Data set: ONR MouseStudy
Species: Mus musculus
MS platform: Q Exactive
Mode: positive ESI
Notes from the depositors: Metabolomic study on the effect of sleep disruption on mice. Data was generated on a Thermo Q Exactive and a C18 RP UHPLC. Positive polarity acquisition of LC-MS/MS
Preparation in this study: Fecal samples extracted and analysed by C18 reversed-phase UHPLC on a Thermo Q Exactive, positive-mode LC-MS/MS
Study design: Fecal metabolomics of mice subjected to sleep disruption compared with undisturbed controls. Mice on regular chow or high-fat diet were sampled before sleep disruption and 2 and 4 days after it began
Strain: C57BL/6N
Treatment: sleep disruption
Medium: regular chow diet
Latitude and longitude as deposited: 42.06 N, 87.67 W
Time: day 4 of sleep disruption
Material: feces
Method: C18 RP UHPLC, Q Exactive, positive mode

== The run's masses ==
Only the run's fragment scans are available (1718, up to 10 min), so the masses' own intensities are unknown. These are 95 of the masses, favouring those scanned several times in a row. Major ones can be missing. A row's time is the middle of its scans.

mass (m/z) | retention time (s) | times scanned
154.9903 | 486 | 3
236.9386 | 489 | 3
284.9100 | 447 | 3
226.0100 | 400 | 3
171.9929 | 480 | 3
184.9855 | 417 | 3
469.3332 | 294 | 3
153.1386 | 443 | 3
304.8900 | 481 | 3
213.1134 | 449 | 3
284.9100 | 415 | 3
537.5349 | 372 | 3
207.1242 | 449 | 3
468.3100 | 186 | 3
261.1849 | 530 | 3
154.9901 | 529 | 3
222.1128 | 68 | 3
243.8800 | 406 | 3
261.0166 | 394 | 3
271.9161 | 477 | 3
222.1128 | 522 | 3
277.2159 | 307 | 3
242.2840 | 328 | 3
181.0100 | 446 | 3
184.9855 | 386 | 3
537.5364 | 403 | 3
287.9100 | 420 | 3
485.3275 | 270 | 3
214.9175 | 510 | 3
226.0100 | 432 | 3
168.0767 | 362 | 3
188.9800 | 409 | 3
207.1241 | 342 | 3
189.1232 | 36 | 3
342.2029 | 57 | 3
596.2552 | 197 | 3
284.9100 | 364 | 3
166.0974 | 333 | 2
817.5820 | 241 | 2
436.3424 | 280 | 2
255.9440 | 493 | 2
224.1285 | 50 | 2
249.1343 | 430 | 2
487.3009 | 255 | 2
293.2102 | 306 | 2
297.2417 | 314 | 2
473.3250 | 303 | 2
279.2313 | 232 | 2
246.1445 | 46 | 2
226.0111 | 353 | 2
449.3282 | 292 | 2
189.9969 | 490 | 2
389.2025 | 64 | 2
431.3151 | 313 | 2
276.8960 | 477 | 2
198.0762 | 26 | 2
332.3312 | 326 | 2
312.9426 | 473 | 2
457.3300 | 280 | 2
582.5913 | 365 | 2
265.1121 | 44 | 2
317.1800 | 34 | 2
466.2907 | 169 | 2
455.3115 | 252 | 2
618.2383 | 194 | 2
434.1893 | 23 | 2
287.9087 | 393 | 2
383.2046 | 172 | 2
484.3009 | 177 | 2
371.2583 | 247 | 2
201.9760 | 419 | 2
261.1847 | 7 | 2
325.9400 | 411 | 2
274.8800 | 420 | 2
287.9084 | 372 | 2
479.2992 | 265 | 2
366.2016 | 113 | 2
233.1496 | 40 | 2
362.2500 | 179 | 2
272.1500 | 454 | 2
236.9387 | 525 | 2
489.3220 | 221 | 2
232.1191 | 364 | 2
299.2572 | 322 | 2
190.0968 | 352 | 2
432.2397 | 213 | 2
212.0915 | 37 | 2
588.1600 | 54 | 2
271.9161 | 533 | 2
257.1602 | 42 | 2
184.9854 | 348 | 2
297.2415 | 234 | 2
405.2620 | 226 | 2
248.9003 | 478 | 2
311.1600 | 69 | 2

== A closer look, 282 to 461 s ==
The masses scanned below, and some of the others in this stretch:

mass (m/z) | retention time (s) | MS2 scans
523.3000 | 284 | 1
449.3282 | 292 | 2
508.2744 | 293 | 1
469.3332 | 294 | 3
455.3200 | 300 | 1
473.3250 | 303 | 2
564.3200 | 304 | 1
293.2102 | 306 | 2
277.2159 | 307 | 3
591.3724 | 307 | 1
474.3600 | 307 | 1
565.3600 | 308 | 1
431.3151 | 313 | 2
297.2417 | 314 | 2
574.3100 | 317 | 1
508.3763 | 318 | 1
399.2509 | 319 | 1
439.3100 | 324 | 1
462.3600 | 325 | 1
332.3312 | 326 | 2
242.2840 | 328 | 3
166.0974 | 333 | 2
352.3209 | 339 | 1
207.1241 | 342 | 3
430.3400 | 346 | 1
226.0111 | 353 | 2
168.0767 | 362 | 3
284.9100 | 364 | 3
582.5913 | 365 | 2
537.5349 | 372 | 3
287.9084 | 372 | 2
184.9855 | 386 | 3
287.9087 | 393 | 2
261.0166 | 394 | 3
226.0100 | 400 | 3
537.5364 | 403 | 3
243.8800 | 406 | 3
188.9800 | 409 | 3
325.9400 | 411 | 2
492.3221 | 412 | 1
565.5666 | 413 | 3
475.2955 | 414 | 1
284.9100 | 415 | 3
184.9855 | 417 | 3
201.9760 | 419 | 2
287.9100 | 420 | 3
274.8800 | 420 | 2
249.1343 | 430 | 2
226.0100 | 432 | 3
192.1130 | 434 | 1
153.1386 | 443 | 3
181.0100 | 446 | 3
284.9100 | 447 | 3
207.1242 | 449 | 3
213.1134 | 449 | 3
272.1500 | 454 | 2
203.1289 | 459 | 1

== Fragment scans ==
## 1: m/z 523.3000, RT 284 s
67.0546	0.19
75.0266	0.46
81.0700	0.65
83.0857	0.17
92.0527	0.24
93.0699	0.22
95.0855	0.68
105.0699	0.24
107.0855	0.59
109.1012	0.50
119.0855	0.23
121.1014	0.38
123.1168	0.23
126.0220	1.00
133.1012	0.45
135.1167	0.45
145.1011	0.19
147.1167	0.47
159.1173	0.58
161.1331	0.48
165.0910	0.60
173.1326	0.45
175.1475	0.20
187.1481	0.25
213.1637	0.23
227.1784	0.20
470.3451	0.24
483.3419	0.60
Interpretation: Tentative formulas, best first: C27H43N2O8+, score 0.17. By mass alone: 173.1326 C13H17+, 161.1331 C12H17+, 159.1173 C12H15+, 147.1167 C11H15+, 145.1011 C11H13+, 135.1167 C10H15+, 133.1012 C10H13+, 123.1168 C9H15+, 119.0855 C9H11+, 109.1012 C8H13+, 107.0855 C8H11+, 105.0699 C8H9+, 95.0855 C7H11+, 93.0699 C7H9+, 83.0857 C6H11+, 81.0700 C6H9+, 67.0546 C5H7+.

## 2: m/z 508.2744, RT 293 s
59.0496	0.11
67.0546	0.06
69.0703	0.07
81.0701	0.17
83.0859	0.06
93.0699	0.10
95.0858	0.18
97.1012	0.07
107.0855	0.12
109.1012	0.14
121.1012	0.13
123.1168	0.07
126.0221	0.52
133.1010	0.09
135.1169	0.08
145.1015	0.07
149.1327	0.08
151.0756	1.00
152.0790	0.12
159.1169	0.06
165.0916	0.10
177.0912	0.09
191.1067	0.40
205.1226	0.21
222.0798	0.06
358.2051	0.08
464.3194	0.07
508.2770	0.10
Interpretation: Ion C27H42NO6S+, likely [M+H]+ of C27H41NO6S; structure open. Confidence 0.89.
Assigned peaks:
  59.0496 C3H7O+
  67.0546 C5H7+
  69.0703 C5H9+
  81.0701 C6H9+
  83.0859 C6H11+
  93.0699 C7H9+
  95.0858 C7H11+
  97.1012 C7H13+
  107.0855 C8H11+
  109.1012 C8H13+
  123.1168 C9H15+
  126.0221 C2H8NO3S+
  133.1010 C10H13+
  135.1169 C10H15+
  145.1015 C11H13+
  149.1327 C11H17+
  151.0756 C9H11O2+
  159.1169 C12H15+
  165.0916 C10H13O2+
  177.0912 C11H13O2+
  191.1067 C12H15O2+
  205.1226 C13H17O2+
  222.0798 C8H16NO4S+
  358.2051 C18H32NO4S+
  508.2770 C27H42NO6S+ (precursor)
Chance of each structure for C27H41NO6S [M+H]+:
  CC(=CCCC1(C)CCc2cc(O)c(C)c(C)c2O1)CCC=C(C)CCC(=O)NCCS(=O)(=O)O (in silico) (21%)
  not listed (79%)

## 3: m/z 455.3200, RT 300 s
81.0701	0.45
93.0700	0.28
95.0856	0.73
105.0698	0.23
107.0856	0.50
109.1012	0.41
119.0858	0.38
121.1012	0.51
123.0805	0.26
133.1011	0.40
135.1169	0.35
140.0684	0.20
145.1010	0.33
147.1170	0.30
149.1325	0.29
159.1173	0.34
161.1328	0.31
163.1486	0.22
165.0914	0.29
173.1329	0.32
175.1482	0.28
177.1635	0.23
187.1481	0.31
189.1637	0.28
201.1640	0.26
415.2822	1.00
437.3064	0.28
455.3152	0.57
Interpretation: By mass alone: 173.1329 C13H17+, 163.1486 C12H19+, 161.1328 C12H17+, 159.1173 C12H15+, 149.1325 C11H17+, 147.1170 C11H15+, 145.1010 C11H13+, 135.1169 C10H15+, 133.1011 C10H13+, 119.0858 C9H11+, 109.1012 C8H13+, 107.0856 C8H11+, 105.0698 C8H9+, 95.0856 C7H11+, 93.0700 C7H9+, 81.0701 C6H9+.

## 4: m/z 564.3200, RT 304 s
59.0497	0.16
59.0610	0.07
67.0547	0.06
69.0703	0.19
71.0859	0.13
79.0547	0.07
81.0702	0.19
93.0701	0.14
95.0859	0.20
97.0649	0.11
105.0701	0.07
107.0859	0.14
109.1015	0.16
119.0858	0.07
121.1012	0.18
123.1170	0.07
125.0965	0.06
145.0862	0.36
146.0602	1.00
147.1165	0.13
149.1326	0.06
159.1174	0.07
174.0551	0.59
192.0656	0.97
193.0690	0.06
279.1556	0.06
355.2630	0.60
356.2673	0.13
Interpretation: Tentative formulas, best first: C27H50NO9S+, score 0.09. By mass alone: 159.1174 C12H15+, 149.1326 C11H17+, 147.1165 C11H15+, 125.0965 C8H13O+, 123.1170 C9H15+, 119.0858 C9H11+, 109.1015 C8H13+, 107.0859 C8H11+, 105.0701 C8H9+, 95.0859 C7H11+, 93.0701 C7H9+, 81.0702 C6H9+, 79.0547 C6H7+, 71.0859 C5H11+, 69.0703 C5H9+, 67.0547 C5H7+, 59.0610 C2H7N2+, 59.0497 C3H7O+.

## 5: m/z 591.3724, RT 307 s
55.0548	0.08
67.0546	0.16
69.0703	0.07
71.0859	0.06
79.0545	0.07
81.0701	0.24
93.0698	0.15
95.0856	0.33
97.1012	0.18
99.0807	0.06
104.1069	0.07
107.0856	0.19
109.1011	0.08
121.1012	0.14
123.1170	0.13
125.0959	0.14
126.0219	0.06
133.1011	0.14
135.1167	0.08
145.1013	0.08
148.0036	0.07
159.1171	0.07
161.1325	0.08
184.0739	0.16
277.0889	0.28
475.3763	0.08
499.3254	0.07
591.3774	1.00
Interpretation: By mass alone: 161.1325 C12H17+, 159.1171 C12H15+, 145.1013 C11H13+, 135.1167 C10H15+, 133.1011 C10H13+, 123.1170 C9H15+, 109.1011 C8H13+, 107.0856 C8H11+, 104.1069 C5H14NO+, 97.1012 C7H13+, 95.0856 C7H11+, 93.0698 C7H9+, 81.0701 C6H9+, 79.0545 C6H7+, 71.0859 C5H11+, 69.0703 C5H9+, 67.0546 C5H7+, 55.0548 C4H7+. Often a marker: 104.1069 (choline); isomers are possible.

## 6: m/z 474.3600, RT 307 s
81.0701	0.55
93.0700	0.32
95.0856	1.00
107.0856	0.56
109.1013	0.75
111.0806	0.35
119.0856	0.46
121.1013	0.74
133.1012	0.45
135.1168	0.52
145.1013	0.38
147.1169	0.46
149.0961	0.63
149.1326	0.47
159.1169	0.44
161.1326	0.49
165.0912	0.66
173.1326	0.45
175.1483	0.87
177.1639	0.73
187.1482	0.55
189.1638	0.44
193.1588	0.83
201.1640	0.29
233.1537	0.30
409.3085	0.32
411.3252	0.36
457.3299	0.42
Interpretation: Ion C29H48NO4+, likely [M+NH4]+ of C29H44O4; structure open. A better scan would help confirm this. Confidence 0.84.
Assigned peaks:
  81.0701 C6H9+
  93.0700 C7H9+
  95.0856 C7H11+
  107.0856 C8H11+
  109.1013 C8H13+
  111.0806 C7H11O+
  119.0856 C9H11+
  133.1012 C10H13+
  135.1168 C10H15+
  145.1013 C11H13+
  147.1169 C11H15+
  149.0961 C10H13O+
  149.1326 C11H17+
  159.1169 C12H15+
  161.1326 C12H17+
  165.0912 C10H13O2+
  173.1326 C13H17+
  175.1483 C13H19+
  177.1639 C13H21+
  187.1482 C14H19+
  189.1638 C14H21+
  193.1588 C13H21O+
  201.1640 C15H21+
  233.1537 C15H21O2+
  409.3085 C28H41O2+
  411.3252 C28H43O2+
  457.3299 C29H45O4+

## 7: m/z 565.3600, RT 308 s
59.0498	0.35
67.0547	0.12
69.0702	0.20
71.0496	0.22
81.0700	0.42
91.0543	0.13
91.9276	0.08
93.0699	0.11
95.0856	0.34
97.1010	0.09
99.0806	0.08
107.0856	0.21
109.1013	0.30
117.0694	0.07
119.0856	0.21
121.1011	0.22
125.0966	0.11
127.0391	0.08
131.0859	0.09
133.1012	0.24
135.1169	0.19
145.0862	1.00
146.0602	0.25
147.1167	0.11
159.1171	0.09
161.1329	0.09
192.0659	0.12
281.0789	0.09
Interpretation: By mass alone: 161.1329 C12H17+, 159.1171 C12H15+, 147.1167 C11H15+, 135.1169 C10H15+, 133.1012 C10H13+, 131.0859 C10H11+, 125.0966 C8H13O+, 119.0856 C9H11+, 117.0694 C9H9+, 109.1013 C8H13+, 107.0856 C8H11+, 97.1010 C7H13+, 95.0856 C7H11+, 93.0699 C7H9+, 91.0543 C7H7+, 81.0700 C6H9+, 71.0496 C4H7O+, 69.0702 C5H9+, 67.0547 C5H7+, 59.0498 C3H7O+.

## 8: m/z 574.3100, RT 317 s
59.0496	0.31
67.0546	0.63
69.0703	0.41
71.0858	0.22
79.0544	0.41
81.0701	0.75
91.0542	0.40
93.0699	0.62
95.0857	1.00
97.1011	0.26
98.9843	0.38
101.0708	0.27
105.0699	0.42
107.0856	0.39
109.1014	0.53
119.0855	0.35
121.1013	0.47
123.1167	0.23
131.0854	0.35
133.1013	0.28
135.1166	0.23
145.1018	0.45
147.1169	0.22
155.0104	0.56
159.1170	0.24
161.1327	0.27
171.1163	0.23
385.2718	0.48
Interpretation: Ion formula probably C28H49NO9P+. Confidence 0.76.
Assigned peaks:
  59.0496 C3H7O+
  67.0546 C5H7+
  69.0703 C5H9+
  71.0858 C5H11+
  79.0544 C6H7+
  81.0701 C6H9+
  91.0542 C7H7+
  93.0699 C7H9+
  95.0857 C7H11+
  97.1011 C7H13+
  98.9843 H4O4P+
  105.0699 C8H9+
  107.0856 C8H11+
  109.1014 C8H13+
  119.0855 C9H11+
  123.1167 C9H15+
  131.0854 C10H11+
  133.1013 C10H13+
  135.1166 C10H15+
  145.1018 C11H13+
  147.1169 C11H15+
  155.0104 C3H8O5P+
  159.1170 C12H15+
  161.1327 C12H17+
  171.1163 C13H15+

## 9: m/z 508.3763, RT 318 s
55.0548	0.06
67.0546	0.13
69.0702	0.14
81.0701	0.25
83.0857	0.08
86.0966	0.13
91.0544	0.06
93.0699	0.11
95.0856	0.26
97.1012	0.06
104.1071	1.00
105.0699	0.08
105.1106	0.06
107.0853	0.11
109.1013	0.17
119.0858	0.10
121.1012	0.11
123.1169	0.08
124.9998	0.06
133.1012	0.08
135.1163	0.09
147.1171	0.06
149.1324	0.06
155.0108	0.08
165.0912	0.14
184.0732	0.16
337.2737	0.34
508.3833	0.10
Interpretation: Ion formula probably C26H55NO6P+. Confidence 0.57.
Assigned peaks:
  55.0548 C4H7+
  67.0546 C5H7+
  69.0702 C5H9+
  81.0701 C6H9+
  83.0857 C6H11+
  86.0966 C5H12N+
  91.0544 C7H7+
  93.0699 C7H9+
  95.0856 C7H11+
  97.1012 C7H13+
  104.1071 C5H14NO+
  105.0699 C8H9+
  107.0853 C8H11+
  109.1013 C8H13+
  119.0858 C9H11+
  123.1169 C9H15+
  124.9998 C2H6O4P+
  133.1012 C10H13+
  135.1163 C10H15+
  147.1171 C11H15+
  149.1324 C11H17+
  155.0108 C3H8O5P+
  165.0912 C10H13O2+
  184.0732 C5H15NO4P+

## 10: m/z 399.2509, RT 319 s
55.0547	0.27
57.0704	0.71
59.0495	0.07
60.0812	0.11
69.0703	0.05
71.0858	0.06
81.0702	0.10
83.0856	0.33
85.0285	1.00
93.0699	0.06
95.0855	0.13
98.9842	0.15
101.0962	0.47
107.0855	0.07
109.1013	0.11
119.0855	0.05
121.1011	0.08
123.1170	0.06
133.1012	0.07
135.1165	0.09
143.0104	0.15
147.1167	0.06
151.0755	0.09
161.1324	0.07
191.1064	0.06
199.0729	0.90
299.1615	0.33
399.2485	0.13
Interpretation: Likely Tri(butoxyethyl)phosphate, CCCCOCCOP(=O)(OCCOCCCC)OCCOCCCC (C18H39O7P, [M+H]+). Confidence 0.85.
Assigned peaks:
  55.0547 C4H7+
  57.0704 C4H9+ from *CCCC
  59.0495 C3H7O+
  69.0703 C5H9+
  71.0858 C5H11+
  81.0702 C6H9+
  83.0856 C6H11+
  85.0285 C4H5O2+
  93.0699 C7H9+
  95.0855 C7H11+
  98.9842 H4O4P+
  101.0962 C6H13O+ from *CCOCCCC
  107.0855 C8H11+
  109.1013 C8H13+
  119.0855 C9H11+
  123.1170 C9H15+
  133.1012 C10H13+
  135.1165 C10H15+
  143.0104 C2H8O5P+
  147.1167 C11H15+
  151.0755 C9H11O2+
  161.1324 C12H17+
  191.1064 C12H15O2+
  199.0729 C6H16O5P+
  299.1615 C12H28O6P+ from *OP(=O)(OCCOCCCC)OCCOCCCC
  399.2485 C18H40O7P+ (precursor)
Chance of each structure for C18H39O7P [M+H]+:
  Tri(butoxyethyl)phosphate, CCCCOCCOP(=O)(OCCOCCCC)OCCOCCCC (85%)
  not listed (15%)

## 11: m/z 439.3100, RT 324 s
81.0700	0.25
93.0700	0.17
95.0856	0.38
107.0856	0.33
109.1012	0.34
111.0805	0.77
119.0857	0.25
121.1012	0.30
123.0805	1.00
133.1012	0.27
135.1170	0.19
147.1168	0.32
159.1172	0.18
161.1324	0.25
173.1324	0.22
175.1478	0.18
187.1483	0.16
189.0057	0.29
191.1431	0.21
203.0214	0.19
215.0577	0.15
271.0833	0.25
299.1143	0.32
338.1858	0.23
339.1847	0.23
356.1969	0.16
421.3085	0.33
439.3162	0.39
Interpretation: By mass alone: 173.1324 C13H17+, 161.1324 C12H17+, 159.1172 C12H15+, 147.1168 C11H15+, 135.1170 C10H15+, 133.1012 C10H13+, 119.0857 C9H11+, 109.1012 C8H13+, 107.0856 C8H11+, 95.0856 C7H11+, 93.0700 C7H9+, 81.0700 C6H9+.

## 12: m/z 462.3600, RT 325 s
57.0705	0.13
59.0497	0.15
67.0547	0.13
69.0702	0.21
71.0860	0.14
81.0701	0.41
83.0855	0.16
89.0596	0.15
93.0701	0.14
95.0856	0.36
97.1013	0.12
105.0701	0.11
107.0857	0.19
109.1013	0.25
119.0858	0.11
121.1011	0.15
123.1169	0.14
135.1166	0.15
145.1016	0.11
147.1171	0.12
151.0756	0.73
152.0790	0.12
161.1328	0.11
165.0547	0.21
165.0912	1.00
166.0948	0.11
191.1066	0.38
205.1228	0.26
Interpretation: Ion C28H48NO4+, likely [M+NH4]+ of C28H44O4; structure open. Confidence 0.87. Class: Prenol lipids. A better scan would help confirm this.
Assigned peaks:
  57.0705 C4H9+
  59.0497 C3H7O+
  67.0547 C5H7+
  69.0702 C5H9+
  71.0860 C5H11+
  81.0701 C6H9+
  83.0855 C6H11+
  93.0701 C7H9+
  95.0856 C7H11+
  97.1013 C7H13+
  105.0701 C8H9+
  107.0857 C8H11+
  109.1013 C8H13+
  119.0858 C9H11+
  123.1169 C9H15+
  135.1166 C10H15+
  145.1016 C11H13+
  147.1171 C11H15+
  151.0756 C9H11O2+
  161.1328 C12H17+
  165.0547 C9H9O3+
  165.0912 C10H13O2+
  191.1066 C12H15O2+
  205.1228 C13H17O2+

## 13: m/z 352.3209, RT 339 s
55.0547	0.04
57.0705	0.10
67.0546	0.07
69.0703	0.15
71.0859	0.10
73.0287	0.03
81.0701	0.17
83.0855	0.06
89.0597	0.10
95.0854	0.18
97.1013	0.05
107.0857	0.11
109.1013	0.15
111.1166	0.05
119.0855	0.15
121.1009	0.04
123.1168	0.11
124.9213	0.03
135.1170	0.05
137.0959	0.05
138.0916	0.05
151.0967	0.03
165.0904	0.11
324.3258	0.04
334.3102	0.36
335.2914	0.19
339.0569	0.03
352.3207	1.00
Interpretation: Ion C22H42NO2+, likely [M+H]+ of C22H41NO2; structure open. Confidence 0.82.
Assigned peaks:
  55.0547 C4H7+
  57.0705 C4H9+
  67.0546 C5H7+
  69.0703 C5H9+
  71.0859 C5H11+
  73.0287 C3H5O2+
  81.0701 C6H9+
  83.0855 C6H11+
  95.0854 C7H11+
  97.1013 C7H13+
  107.0857 C8H11+
  109.1013 C8H13+
  111.1166 C8H15+
  119.0855 C9H11+
  123.1168 C9H15+
  135.1170 C10H15+
  137.0959 C9H13O+
  138.0916 C8H12NO+
  165.0904 C10H13O2+
  324.3258 C21H42NO+
  334.3102 C22H40NO+
  352.3207 C22H42NO2+ (precursor)

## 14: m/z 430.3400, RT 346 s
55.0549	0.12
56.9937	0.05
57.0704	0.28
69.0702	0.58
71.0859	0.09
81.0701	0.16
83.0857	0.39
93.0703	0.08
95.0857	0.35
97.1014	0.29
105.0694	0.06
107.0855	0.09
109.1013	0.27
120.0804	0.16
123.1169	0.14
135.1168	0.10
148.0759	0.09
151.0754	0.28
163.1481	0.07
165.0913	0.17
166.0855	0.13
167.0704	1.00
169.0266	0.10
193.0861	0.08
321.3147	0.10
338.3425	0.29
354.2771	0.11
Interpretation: By mass alone: 163.1481 C12H19+, 135.1168 C10H15+, 123.1169 C9H15+, 120.0804 C8H10N+, 109.1013 C8H13+, 107.0855 C8H11+, 105.0694 C8H9+, 97.1014 C7H13+, 95.0857 C7H11+, 93.0703 C7H9+, 83.0857 C6H11+, 81.0701 C6H9+, 71.0859 C5H11+, 69.0702 C5H9+, 57.0704 C4H9+, 55.0549 C4H7+. Often a marker: 120.0804 (phenylalanine immonium); isomers are possible.

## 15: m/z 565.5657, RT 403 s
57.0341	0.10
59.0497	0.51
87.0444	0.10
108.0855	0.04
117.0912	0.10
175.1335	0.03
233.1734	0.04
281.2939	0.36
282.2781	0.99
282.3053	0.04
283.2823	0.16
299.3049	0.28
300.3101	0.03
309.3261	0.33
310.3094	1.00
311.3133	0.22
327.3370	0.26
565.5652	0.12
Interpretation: Ion C36H73N2O2+, likely [M+H]+ of C36H72N2O2; structure open. Confidence 1.00. Class: Fatty Acyls.
Assigned peaks:
  57.0341 C3H5O+
  59.0497 C3H7O+
  87.0444 C4H7O2+
  117.0912 C6H13O2+
  281.2939 C18H37N2+
  282.2781 C18H36NO+
  299.3049 C18H39N2O+
  309.3261 C20H41N2+
  310.3094 C20H40NO+
  327.3370 C20H43N2O+
  565.5652 C36H73N2O2+ (precursor)
Chance of each structure for C36H72N2O2 [M+H]+:
  N-[2-(hexadecanoylamino)ethyl]octadecanamide, CCCCCCCCCCCCCCCCCC(=O)NCCNC(=O)CCCCCCCCCCCCCCC (56%)
  not listed (44%)

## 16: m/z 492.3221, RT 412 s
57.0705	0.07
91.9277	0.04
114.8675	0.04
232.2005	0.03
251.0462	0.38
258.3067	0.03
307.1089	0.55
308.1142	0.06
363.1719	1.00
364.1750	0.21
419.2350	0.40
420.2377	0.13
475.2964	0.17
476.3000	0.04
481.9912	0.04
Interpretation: [M+NH4]+ of C28H43O4P; best candidate, uncertain: bis(2,4-ditert-butylphenyl) hydrogen phosphate, CC(C)(C)c1ccc(OP(=O)(O)Oc2ccc(C(C)(C)C)cc2C(C)(C)C)c(C(C)(C)C)c1. Confidence 0.64. Class: Organic phosphoric acids and derivatives.
Assigned peaks:
  57.0705 C4H9+
  251.0462 C12H12O4P+
  307.1089 C16H20O4P+
  363.1719 C20H28O4P+
  419.2350 C24H36O4P+
  475.2964 C28H44O4P+
Chance of each structure for C28H43O4P [M+NH4]+:
  bis(2,4-ditert-butylphenyl) hydrogen phosphate, CC(C)(C)c1ccc(OP(=O)(O)Oc2ccc(C(C)(C)C)cc2C(C)(C)C)c(C(C)(C)C)c1 (64%)
  bis(2,6-ditert-butylphenyl) hydrogen phosphate, CC(C)(C)c1cccc(C(C)(C)C)c1OP(=O)(O)Oc1c(C(C)(C)C)cccc1C(C)(C)C (4%)
  bis(3,5-ditert-butylphenyl) hydrogen phosphate, CC(C)(C)c1cc(OP(=O)(O)Oc2cc(C(C)(C)C)cc(C(C)(C)C)c2)cc(C(C)(C)C)c1 (3%)
  not listed (29%)

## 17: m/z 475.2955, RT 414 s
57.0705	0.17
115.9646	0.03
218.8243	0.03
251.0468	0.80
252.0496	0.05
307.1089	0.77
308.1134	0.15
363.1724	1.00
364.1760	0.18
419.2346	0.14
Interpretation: Appears at about the same time as scan 16, and together they fit one molecule, C28H43O4P, as [M+NH4]+ there and [M+H]+ here. So this ion is probably C28H44O4P+.
Assigned peaks:
  57.0705 C4H9+
  251.0468 C12H12O4P+
  307.1089 C16H20O4P+
  363.1724 C20H28O4P+
  419.2346 C24H36O4P+

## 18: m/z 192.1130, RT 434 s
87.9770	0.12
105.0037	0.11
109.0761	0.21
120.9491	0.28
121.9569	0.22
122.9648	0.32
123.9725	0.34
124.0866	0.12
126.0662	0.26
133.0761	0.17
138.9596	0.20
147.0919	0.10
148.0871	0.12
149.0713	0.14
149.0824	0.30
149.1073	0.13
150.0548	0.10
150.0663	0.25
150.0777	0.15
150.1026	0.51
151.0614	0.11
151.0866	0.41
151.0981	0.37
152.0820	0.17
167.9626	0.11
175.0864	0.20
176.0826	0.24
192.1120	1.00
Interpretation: Composition C10H14N3O+; not identified further. Confidence 0.95.
Assigned peaks:
  109.0761 C6H9N2+
  124.0866 C6H10N3+
  126.0662 C5H8N3O+
  133.0761 C8H9N2+
  147.0919 C9H11N2+
  148.0871 C8H10N3+
  149.0713 C8H9N2O+
  149.1073 C9H13N2+
  150.0663 C7H8N3O+
  150.1026 C8H12N3+
  151.0866 C8H11N2O+
  152.0820 C7H10N3O+
  175.0864 C10H11N2O+
  176.0826 C9H10N3O+
  192.1120 C10H14N3O+ (precursor)

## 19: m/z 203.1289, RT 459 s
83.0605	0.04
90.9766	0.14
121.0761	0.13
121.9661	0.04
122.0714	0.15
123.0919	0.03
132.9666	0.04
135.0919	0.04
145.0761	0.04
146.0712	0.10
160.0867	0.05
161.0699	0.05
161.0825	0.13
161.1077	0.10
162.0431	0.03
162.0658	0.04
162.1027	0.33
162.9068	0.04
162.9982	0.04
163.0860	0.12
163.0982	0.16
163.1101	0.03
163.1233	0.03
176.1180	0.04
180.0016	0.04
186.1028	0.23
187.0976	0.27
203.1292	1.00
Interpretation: Composition C11H15N4+; not identified further. Confidence 0.90.
Assigned peaks:
  83.0605 C4H7N2+
  121.0761 C7H9N2+
  122.0714 C6H8N3+
  123.0919 C7H11N2+
  135.0919 C8H11N2+
  145.0761 C9H9N2+
  146.0712 C8H8N3+
  160.0867 C9H10N3+
  161.0825 C8H9N4+
  161.1077 C10H13N2+
  162.1027 C9H12N3+
  163.0982 C8H11N4+
  163.1101 C9H13N3+•
  163.1233 C10H15N2+
  176.1180 C10H14N3+
  186.1028 C11H12N3+
  187.0976 C10H11N4+
  203.1292 C11H15N4+ (precursor)

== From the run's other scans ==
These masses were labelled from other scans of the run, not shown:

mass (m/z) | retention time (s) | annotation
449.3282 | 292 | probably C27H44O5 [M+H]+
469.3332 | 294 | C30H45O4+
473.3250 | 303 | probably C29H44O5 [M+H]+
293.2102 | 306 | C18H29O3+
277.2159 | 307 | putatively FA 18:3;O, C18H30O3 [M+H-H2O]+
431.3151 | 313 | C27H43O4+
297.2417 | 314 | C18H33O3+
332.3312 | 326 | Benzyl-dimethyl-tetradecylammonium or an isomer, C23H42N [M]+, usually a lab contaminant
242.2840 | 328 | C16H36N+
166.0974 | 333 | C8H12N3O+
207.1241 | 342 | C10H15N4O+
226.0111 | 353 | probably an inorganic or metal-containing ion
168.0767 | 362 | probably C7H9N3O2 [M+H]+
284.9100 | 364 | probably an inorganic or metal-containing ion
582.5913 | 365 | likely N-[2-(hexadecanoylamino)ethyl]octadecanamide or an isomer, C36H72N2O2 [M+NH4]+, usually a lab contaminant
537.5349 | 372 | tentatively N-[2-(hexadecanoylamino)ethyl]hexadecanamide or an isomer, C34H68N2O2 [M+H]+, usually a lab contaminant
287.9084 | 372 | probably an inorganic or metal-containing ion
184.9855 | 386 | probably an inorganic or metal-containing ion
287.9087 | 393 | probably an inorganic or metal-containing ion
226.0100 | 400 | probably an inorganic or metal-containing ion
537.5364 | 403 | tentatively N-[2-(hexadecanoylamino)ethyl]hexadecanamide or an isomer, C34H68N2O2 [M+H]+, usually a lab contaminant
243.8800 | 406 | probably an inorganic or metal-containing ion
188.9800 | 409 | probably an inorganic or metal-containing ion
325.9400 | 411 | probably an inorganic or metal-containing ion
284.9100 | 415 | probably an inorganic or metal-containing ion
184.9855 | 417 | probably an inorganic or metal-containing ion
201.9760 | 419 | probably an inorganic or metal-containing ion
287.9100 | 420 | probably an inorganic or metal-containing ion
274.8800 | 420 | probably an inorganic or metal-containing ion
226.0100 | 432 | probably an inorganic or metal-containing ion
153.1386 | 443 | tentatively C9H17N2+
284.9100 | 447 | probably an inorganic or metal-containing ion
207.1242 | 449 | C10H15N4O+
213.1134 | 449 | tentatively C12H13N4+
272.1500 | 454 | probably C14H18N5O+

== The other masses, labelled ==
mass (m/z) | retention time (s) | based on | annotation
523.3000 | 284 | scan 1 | unassigned
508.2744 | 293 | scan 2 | probably C27H41NO6S [M+H]+
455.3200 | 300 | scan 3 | unassigned
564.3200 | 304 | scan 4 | unassigned
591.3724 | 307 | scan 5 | unassigned
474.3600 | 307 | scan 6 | probably C29H44O4 [M+NH4]+
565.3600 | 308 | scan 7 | unassigned
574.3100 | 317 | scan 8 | tentatively C28H49NO9P+
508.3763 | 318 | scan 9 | tentatively C26H55NO6P+
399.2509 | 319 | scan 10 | likely Tri(butoxyethyl)phosphate, C18H39O7P [M+H]+, usually a lab contaminant
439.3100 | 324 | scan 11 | unassigned
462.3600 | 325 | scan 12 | probably C28H44O4 [M+NH4]+
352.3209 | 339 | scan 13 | probably C22H41NO2 [M+H]+
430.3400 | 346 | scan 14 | unassigned
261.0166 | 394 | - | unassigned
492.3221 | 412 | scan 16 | tentatively bis(2,4-ditert-butylphenyl) hydrogen phosphate, C28H43O4P [M+NH4]+, usually a lab contaminant
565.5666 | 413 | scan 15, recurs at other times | probably C36H72N2O2 [M+H]+ (perhaps background, or a peak's tail)
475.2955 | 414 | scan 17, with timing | probably [M+H]+ of the molecule that gives 492.3221 (C28H43O4P), usually a lab contaminant
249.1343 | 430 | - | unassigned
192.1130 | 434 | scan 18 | C10H14N3O+
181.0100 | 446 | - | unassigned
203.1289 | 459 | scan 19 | C11H15N4+

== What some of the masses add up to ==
- At 412 s, 2 masses probably come from one molecule, tentatively bis(2,4-ditert-butylphenyl) hydrogen phosphate (C28H43O4P), usually a lab contaminant: 492.3221 [M+NH4]+ and 475.2955 [M+H]+.